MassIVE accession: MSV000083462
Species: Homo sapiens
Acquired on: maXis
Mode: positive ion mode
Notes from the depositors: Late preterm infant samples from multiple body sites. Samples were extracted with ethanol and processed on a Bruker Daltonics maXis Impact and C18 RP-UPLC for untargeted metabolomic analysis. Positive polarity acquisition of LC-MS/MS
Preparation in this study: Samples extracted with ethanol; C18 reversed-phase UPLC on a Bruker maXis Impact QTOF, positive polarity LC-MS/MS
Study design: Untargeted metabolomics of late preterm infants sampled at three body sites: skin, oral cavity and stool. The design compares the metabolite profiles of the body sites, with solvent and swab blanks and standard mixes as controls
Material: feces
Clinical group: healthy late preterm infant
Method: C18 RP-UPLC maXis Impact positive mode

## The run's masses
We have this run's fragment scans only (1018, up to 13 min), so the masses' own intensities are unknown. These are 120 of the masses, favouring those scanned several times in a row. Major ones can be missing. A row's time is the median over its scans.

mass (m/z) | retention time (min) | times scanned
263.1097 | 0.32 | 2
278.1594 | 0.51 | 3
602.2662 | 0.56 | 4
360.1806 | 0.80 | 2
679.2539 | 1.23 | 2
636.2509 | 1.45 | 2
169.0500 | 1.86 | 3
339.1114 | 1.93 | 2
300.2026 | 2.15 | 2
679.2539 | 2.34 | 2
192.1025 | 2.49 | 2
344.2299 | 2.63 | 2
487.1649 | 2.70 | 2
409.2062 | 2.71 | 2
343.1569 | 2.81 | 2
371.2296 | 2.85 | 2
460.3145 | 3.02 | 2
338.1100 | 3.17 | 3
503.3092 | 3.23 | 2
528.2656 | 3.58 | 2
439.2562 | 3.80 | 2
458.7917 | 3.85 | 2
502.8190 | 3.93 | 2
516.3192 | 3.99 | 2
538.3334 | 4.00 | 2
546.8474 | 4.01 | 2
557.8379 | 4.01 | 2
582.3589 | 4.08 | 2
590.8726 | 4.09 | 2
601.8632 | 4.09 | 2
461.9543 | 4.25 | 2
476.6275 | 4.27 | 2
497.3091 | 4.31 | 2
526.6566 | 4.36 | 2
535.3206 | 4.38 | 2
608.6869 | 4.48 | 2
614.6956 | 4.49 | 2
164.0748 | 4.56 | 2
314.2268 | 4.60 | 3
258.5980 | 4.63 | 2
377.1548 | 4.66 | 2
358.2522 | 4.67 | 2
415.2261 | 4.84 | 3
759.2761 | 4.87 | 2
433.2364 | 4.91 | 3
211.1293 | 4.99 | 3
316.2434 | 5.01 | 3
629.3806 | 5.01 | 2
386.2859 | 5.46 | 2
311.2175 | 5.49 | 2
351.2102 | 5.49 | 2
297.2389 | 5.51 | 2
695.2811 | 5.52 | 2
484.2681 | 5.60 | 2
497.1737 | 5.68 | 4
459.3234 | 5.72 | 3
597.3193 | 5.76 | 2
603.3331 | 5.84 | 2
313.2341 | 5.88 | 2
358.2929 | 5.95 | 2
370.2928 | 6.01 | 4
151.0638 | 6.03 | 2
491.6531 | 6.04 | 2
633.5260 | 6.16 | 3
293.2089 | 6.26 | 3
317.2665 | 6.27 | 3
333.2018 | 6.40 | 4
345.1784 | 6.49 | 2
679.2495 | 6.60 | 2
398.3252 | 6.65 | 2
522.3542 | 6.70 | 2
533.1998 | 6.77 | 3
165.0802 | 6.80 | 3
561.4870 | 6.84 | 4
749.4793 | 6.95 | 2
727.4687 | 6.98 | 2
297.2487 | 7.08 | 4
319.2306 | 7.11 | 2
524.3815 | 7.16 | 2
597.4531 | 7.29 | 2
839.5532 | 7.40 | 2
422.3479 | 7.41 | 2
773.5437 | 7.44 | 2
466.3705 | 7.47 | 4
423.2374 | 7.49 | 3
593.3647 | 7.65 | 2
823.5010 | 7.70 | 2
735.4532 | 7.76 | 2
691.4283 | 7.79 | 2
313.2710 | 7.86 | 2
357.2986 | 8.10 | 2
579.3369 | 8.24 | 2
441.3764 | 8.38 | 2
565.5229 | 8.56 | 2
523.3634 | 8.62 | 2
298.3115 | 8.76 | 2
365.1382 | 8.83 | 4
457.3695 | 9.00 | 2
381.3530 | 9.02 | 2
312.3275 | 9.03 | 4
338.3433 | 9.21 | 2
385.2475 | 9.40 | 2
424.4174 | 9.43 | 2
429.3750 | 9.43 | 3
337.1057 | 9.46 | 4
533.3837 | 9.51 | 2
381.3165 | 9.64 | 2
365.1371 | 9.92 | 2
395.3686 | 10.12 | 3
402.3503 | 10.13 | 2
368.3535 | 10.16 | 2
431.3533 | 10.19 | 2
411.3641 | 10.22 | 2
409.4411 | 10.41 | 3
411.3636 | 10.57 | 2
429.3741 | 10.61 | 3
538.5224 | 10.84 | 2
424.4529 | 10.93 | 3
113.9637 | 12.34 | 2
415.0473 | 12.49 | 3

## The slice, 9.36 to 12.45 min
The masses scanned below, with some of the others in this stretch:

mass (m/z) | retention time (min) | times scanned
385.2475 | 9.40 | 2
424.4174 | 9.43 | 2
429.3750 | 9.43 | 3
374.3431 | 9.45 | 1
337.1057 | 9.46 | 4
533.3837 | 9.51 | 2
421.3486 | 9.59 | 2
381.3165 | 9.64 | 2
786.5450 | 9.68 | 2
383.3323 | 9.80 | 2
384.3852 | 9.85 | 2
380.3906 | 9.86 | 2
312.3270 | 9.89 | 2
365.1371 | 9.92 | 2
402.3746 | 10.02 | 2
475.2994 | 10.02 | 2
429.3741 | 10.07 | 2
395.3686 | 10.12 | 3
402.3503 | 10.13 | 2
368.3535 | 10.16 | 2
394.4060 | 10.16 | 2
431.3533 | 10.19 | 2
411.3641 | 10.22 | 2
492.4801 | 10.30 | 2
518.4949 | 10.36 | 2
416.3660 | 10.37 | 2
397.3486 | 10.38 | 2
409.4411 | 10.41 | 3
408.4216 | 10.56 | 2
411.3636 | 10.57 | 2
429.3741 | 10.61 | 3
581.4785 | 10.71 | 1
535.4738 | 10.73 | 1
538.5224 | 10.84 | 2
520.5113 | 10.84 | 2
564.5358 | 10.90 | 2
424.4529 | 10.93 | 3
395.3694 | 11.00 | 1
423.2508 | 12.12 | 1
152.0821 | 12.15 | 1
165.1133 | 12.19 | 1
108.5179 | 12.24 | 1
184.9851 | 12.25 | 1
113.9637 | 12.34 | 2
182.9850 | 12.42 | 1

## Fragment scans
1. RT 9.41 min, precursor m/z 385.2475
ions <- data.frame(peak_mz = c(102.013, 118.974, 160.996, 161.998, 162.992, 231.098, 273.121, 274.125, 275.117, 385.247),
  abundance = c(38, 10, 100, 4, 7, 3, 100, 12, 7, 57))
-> Likely formula C19H36N4S2 ([M+H]+, ion C19H37N4S2+).
Ranked candidates for C19H36N4S2 [M+H]+:
  4,6-bis(octylsulfanyl)-1,3,5-triazin-2-amine, CCCCCCCCSc1nc(N)nc(SCCCCCCCC)n1 (0.23)
  6-(dioctylamino)-1H-1,3,5-triazine-2,4-dithione, CCCCCCCCN(CCCCCCCC)c1nc(=S)[nH]c(=S)[nH]1 (0.09)
  CCCCC(CC)CSc1nc(N)nc(SCC(CC)CCCC)n1 (in silico) (0.07)
  6-[bis(2-ethylhexyl)amino]-1H-1,3,5-triazine-2,4-dithione, CCCCC(CC)CN(CC(CC)CCCC)c1nc(=S)[nH]c(=S)[nH]1 (0.03)
  none of these (0.58)
Fragment ions:
  118.974: C2H3N2S2+
  273.121: C11H21N4S2+
  385.247: C19H37N4S2+ (precursor)

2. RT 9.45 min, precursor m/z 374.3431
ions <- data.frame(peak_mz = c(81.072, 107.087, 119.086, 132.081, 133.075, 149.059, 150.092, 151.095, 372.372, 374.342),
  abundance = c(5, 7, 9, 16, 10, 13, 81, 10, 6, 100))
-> Ion formula probably C25H44NO+.
Fragment ions:
  107.087: C8H11+
  119.086: C9H11+
  132.081: C9H10N+
  150.092: C9H12NO+
  374.342: C25H44NO+ (precursor)

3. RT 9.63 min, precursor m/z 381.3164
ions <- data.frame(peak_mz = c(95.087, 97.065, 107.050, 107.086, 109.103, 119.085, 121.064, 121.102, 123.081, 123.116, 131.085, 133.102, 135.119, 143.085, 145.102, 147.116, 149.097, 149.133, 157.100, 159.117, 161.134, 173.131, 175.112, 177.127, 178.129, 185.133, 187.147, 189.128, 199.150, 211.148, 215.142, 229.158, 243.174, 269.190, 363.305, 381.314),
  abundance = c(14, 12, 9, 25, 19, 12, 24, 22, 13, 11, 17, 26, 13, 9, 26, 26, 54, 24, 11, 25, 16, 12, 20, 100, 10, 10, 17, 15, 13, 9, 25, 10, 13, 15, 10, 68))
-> Ion formula probably C27H41O+.
Ranked candidates:
  CC(C)=CCCC(C)C1CCC2C3C=CC4=CC(=O)CCC4(C)C3CCC12C as [M+H]+ (0.16)
  7-keto-25-hydroxycholesterol, CC(CCCC(C)(C)O)C1CCC2C3C(=O)C=C4CC(O)CCC4(C)C3CCC12C as [M+H-2H2O]+ (0.05)
  none of these (0.79)
Fragment ions:
  95.087: C7H11+
  97.065: C6H9O+
  107.050: C7H7O+
  107.086: C8H11+
  109.103: C8H13+
  119.085: C9H11+
  121.064: C8H9O+
  121.102: C9H13+
  123.081: C8H11O+
  123.116: C9H15+
  131.085: C10H11+
  133.102: C10H13+
  135.119: C10H15+
  143.085: C11H11+
  145.102: C11H13+
  147.116: C11H15+
  149.097: C10H13O+
  149.133: C11H17+
  157.100: C12H13+
  159.117: C12H15+
  161.134: C12H17+
  173.131: C13H17+
  175.112: C12H15O+
  177.127: C12H17O+
  185.133: C14H17+
  187.147: C14H19+
  189.128: C13H17O+
  199.150: C15H19+
  211.148: C16H19+
  215.142: C15H19O+
  229.158: C16H21O+
  243.174: C17H23O+
  269.190: C19H25O+
  363.305: C27H39+ loss of H2O
  381.314: C27H41O+ (precursor)

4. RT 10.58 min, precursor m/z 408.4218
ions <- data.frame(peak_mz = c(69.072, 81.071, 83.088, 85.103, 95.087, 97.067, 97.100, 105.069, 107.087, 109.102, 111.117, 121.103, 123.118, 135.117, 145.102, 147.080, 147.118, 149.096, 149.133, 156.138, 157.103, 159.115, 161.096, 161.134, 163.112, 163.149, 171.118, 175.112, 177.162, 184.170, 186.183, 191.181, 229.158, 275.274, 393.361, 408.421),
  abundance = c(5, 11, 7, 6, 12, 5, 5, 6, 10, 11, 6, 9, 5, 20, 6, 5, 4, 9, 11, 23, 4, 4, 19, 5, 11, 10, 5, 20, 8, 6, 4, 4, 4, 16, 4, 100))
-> Ion formula probably C27H54NO+. A better scan would help confirm this.
Ranked candidates for C27H53NO [M+H]+:
  N-pentyldocos-11-enamide, CCCCCCCCCCC=CCCCCCCCCCC(=O)NCCCCC (0.21)
  none of these (0.79)
Fragment ions:
  81.071: C6H9+
  85.103: C6H13+
  95.087: C7H11+
  97.067: C6H9O+
  97.100: C7H13+
  105.069: C8H9+
  107.087: C8H11+
  109.102: C8H13+
  111.117: C8H15+
  121.103: C9H13+
  123.118: C9H15+
  135.117: C10H15+
  147.118: C11H15+
  149.133: C11H17+
  156.138: C9H18NO+
  161.134: C12H17+
  163.149: C12H19+
  177.162: C13H21+
  184.170: C11H22NO+
  191.181: C14H23+
  408.421: C27H54NO+ (precursor)

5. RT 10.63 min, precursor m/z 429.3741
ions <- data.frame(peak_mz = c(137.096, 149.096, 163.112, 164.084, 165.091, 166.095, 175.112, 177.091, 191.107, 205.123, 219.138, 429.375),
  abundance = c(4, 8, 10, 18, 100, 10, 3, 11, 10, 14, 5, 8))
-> Ion formula probably C29H49O2+.
Ranked candidates for C29H48O2 [M+H]+:
  C=C(C)CCCC(C)CCCC(C)CCCC1(C)CCc2c(C)c(O)c(C)c(C)c2O1 (0.24)
  none of these (0.76)
Fragment ions:
  137.096: C9H13O+
  149.096: C10H13O+
  163.112: C11H15O+
  165.091: C10H13O2+
  177.091: C11H13O2+
  191.107: C12H15O2+
  205.123: C13H17O2+
  219.138: C14H19O2+
  429.375: C29H49O2+ (precursor)

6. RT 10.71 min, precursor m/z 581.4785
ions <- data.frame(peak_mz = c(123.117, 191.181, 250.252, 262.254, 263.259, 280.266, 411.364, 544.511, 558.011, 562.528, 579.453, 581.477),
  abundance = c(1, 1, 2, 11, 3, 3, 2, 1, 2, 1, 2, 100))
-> Ion formula C33H66NaO6+; adduct and structure open. This ion alone may not settle the call.

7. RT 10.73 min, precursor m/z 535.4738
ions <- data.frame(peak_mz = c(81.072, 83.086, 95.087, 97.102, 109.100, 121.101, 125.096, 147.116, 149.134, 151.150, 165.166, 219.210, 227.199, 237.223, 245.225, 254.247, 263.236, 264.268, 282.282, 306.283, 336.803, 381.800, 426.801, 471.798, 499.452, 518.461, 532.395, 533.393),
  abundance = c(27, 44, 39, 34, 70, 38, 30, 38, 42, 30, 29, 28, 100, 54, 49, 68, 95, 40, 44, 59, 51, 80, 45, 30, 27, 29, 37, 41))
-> Ion formula probably C34H63O4+.
Fragment ions:
  81.072: C6H9+
  83.086: C6H11+
  95.087: C7H11+
  97.102: C7H13+
  109.100: C8H13+
  121.101: C9H13+
  125.096: C8H13O+
  147.116: C11H15+
  149.134: C11H17+
  151.150: C11H19+
  165.166: C12H21+
  219.210: C16H27+
  227.199: C14H27O2+
  237.223: C16H29O+
  245.225: C18H29+
  263.236: C18H31O+
  499.452: C34H59O2+ loss of 2 H2O

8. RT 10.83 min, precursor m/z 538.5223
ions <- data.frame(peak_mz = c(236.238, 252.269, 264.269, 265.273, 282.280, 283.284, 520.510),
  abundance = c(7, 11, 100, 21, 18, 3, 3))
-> Probably Cer 34:1;O2, C34H67NO3, as [M+H]+.
Fragment ions:
  236.238: C16H30N+
  252.269: C17H34N+
  264.269: C18H34N+
  282.280: C18H36NO+

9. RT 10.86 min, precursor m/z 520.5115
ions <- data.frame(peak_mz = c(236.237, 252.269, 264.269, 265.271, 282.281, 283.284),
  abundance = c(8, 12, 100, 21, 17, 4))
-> Appears at about the same time as scan 8, and the two masses fit one molecule, C34H67NO3, as [M+H]+ there and [M+H-H2O]+ here. Probably Cer 34:1;O2, C34H67NO3, as [M+H-H2O]+.
Fragment ions:
  236.237: C16H30N+
  252.269: C17H34N+
  264.269: C18H34N+
  282.281: C18H36NO+

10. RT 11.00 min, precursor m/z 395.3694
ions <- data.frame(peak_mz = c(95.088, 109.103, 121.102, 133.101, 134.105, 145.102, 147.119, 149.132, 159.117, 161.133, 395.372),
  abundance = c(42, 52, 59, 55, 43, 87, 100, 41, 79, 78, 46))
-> Ion formula probably C29H47+.
Fragment ions:
  109.103: C8H13+
  121.102: C9H13+
  133.101: C10H13+
  145.102: C11H13+
  147.119: C11H15+
  149.132: C11H17+
  159.117: C12H15+
  161.133: C12H17+
  395.372: C29H47+ (precursor)

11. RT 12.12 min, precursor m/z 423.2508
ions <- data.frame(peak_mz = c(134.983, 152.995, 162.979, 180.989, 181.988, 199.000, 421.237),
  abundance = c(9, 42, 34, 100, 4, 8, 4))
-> [M+H]+ of C20H39O7P; best candidate, uncertain: dibutyl 2-dibutoxyphosphorylbutanedioate, CCCCOC(=O)CC(C(=O)OCCCC)P(=O)(OCCCC)OCCCC.
Ranked candidates for C20H39O7P [M+H]+:
  dibutyl 2-dibutoxyphosphorylbutanedioate, CCCCOC(=O)CC(C(=O)OCCCC)P(=O)(OCCCC)OCCCC (0.64)
  none of these (0.36)
Fragment ions:
  134.983: C3H4O4P+
  152.995: C3H6O5P+
  162.979: C4H4O5P+
  180.989: C4H6O6P+
  199.000: C4H8O7P+

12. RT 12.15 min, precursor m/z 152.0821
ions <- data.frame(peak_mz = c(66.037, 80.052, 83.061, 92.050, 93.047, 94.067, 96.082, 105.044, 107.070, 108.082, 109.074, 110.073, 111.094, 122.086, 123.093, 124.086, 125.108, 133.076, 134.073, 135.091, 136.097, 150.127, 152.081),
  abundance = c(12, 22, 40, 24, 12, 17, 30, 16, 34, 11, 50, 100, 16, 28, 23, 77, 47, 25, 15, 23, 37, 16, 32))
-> Likely formula C7H9N3O ([M+H]+, ion C7H10N3O+).
Ranked candidates for C7H11N3O2 [M+H-H2O]+:
  1-Methyl-L-histidine, Cn1cnc(CC(N)C(=O)O)c1 (0.17)
  none of these (0.83)
Fragment ions:
  83.061: C4H7N2+ loss of C3H3NO
  92.050: C6H6N+ loss of CH4N2O
  94.067: C6H8N+ loss of CH2N2O
  96.082: C6H10N+ loss of CN2O
  105.044: C6H5N2+ loss of CH5NO
  109.074: C6H9N2+ loss of HNCO
  110.073: C5H8N3+ loss of C2H2O
  124.086: C6H10N3+ loss of CO
  134.073: C7H8N3+ loss of H2O
  152.081: C7H10N3O+ (precursor)

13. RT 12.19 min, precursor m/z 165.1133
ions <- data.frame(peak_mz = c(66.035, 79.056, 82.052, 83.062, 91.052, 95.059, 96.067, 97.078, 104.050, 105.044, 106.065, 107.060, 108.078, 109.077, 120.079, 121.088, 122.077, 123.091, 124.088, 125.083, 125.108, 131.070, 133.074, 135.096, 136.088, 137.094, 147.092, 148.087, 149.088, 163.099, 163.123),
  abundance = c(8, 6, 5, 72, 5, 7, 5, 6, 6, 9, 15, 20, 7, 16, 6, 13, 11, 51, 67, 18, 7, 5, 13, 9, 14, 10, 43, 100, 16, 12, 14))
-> Ion formula probably C8H13N4+.
Fragment ions:
  66.035: C4H4N+ loss of C4H9N3
  79.056: C6H7+ loss of C2H6N4
  83.062: C4H7N2+ loss of C4H6N2
  95.059: C5H7N2+ loss of C3H6N2
  104.050: C7H6N+ loss of CH7N3
  105.044: C6H5N2+ loss of C2H8N2
  106.065: C7H8N+ loss of CH5N3
  107.060: C6H7N2+ loss of C2H6N2
  109.077: C6H9N2+ loss of C2H4N2
  123.091: C7H11N2+ loss of CH2N2
  124.088: C6H10N3+ loss of C2H3N
  125.083: C5H9N4+ loss of C3H4
  125.108: C7H13N2+ loss of CN2
  136.088: C7H10N3+ loss of CH3N
  148.087: C8H10N3+ loss of NH3

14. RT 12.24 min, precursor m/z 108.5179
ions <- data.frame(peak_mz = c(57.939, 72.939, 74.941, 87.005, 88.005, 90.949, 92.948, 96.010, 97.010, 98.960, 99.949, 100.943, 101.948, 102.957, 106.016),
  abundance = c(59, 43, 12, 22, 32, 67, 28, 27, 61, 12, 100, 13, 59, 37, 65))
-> Likely inorganic or metal-containing ion. A better scan would help confirm this.

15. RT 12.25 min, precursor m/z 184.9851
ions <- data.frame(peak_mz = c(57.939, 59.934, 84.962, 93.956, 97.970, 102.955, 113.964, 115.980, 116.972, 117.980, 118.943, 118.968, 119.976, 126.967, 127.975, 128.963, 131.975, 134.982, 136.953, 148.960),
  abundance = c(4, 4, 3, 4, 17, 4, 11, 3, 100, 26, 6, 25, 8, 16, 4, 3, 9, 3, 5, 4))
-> Likely inorganic or metal-containing ion.

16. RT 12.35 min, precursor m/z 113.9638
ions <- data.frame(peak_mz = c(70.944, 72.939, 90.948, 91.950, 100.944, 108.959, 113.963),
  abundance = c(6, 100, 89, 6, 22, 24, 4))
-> Likely inorganic or metal-containing ion.

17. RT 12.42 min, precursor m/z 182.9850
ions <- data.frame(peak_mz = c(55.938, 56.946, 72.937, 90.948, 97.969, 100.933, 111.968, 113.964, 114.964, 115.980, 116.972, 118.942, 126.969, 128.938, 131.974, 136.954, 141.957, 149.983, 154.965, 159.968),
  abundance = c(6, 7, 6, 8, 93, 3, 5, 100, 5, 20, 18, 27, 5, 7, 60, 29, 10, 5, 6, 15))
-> Likely inorganic or metal-containing ion.

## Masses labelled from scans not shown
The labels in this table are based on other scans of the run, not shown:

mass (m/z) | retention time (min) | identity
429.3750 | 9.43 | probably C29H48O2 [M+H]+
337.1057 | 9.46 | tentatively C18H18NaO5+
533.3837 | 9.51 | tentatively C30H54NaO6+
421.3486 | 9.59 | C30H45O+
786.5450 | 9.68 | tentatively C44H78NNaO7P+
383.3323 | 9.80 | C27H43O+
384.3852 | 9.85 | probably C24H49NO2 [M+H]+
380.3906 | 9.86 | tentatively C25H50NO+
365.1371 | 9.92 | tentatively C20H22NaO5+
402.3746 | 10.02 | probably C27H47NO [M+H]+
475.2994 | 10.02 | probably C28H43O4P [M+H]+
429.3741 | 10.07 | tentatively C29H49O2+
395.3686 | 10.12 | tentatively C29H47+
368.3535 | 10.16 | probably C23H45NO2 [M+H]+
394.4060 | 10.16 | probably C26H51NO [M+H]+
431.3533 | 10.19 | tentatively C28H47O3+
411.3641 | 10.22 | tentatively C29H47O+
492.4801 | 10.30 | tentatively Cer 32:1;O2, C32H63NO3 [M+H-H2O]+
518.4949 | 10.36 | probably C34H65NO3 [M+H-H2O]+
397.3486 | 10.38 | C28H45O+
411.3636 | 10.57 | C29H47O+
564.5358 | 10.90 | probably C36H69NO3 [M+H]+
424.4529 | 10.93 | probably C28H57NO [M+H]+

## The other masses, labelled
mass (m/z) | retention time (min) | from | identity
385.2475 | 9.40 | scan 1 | probably C19H36N4S2 [M+H]+
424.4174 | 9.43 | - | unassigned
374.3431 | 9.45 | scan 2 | tentatively C25H44NO+
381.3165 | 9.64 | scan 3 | tentatively C27H41O+
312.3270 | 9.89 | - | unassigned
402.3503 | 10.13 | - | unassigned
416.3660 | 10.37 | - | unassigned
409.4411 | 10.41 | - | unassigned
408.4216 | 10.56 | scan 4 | tentatively C27H54NO+
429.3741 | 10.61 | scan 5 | tentatively C29H49O2+
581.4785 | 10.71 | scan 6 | probably C33H66NaO6+
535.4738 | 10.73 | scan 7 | tentatively C34H63O4+
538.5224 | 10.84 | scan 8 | likely Cer 34:1;O2, C34H67NO3 [M+H]+
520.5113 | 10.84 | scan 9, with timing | probably [M+H-H2O]+ of the molecule that gives 538.5224 (likely Cer 34:1;O2)
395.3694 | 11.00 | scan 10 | tentatively C29H47+
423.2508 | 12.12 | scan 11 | tentatively dibutyl 2-dibutoxyphosphorylbutanedioate, C20H39O7P [M+H]+, usually a lab contaminant
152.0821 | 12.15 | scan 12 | probably C7H9N3O [M+H]+
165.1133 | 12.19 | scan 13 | tentatively C8H13N4+
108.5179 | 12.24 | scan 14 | probably an inorganic or metal-containing ion
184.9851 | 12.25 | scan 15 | probably an inorganic or metal-containing ion
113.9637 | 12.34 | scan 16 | probably an inorganic or metal-containing ion
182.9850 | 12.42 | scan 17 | probably an inorganic or metal-containing ion

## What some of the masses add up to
- At 10.84 min, 2 masses probably come from one molecule, likely Cer 34:1;O2 (C34H67NO3): 538.5224 [M+H]+ and 520.5113 [M+H-H2O]+.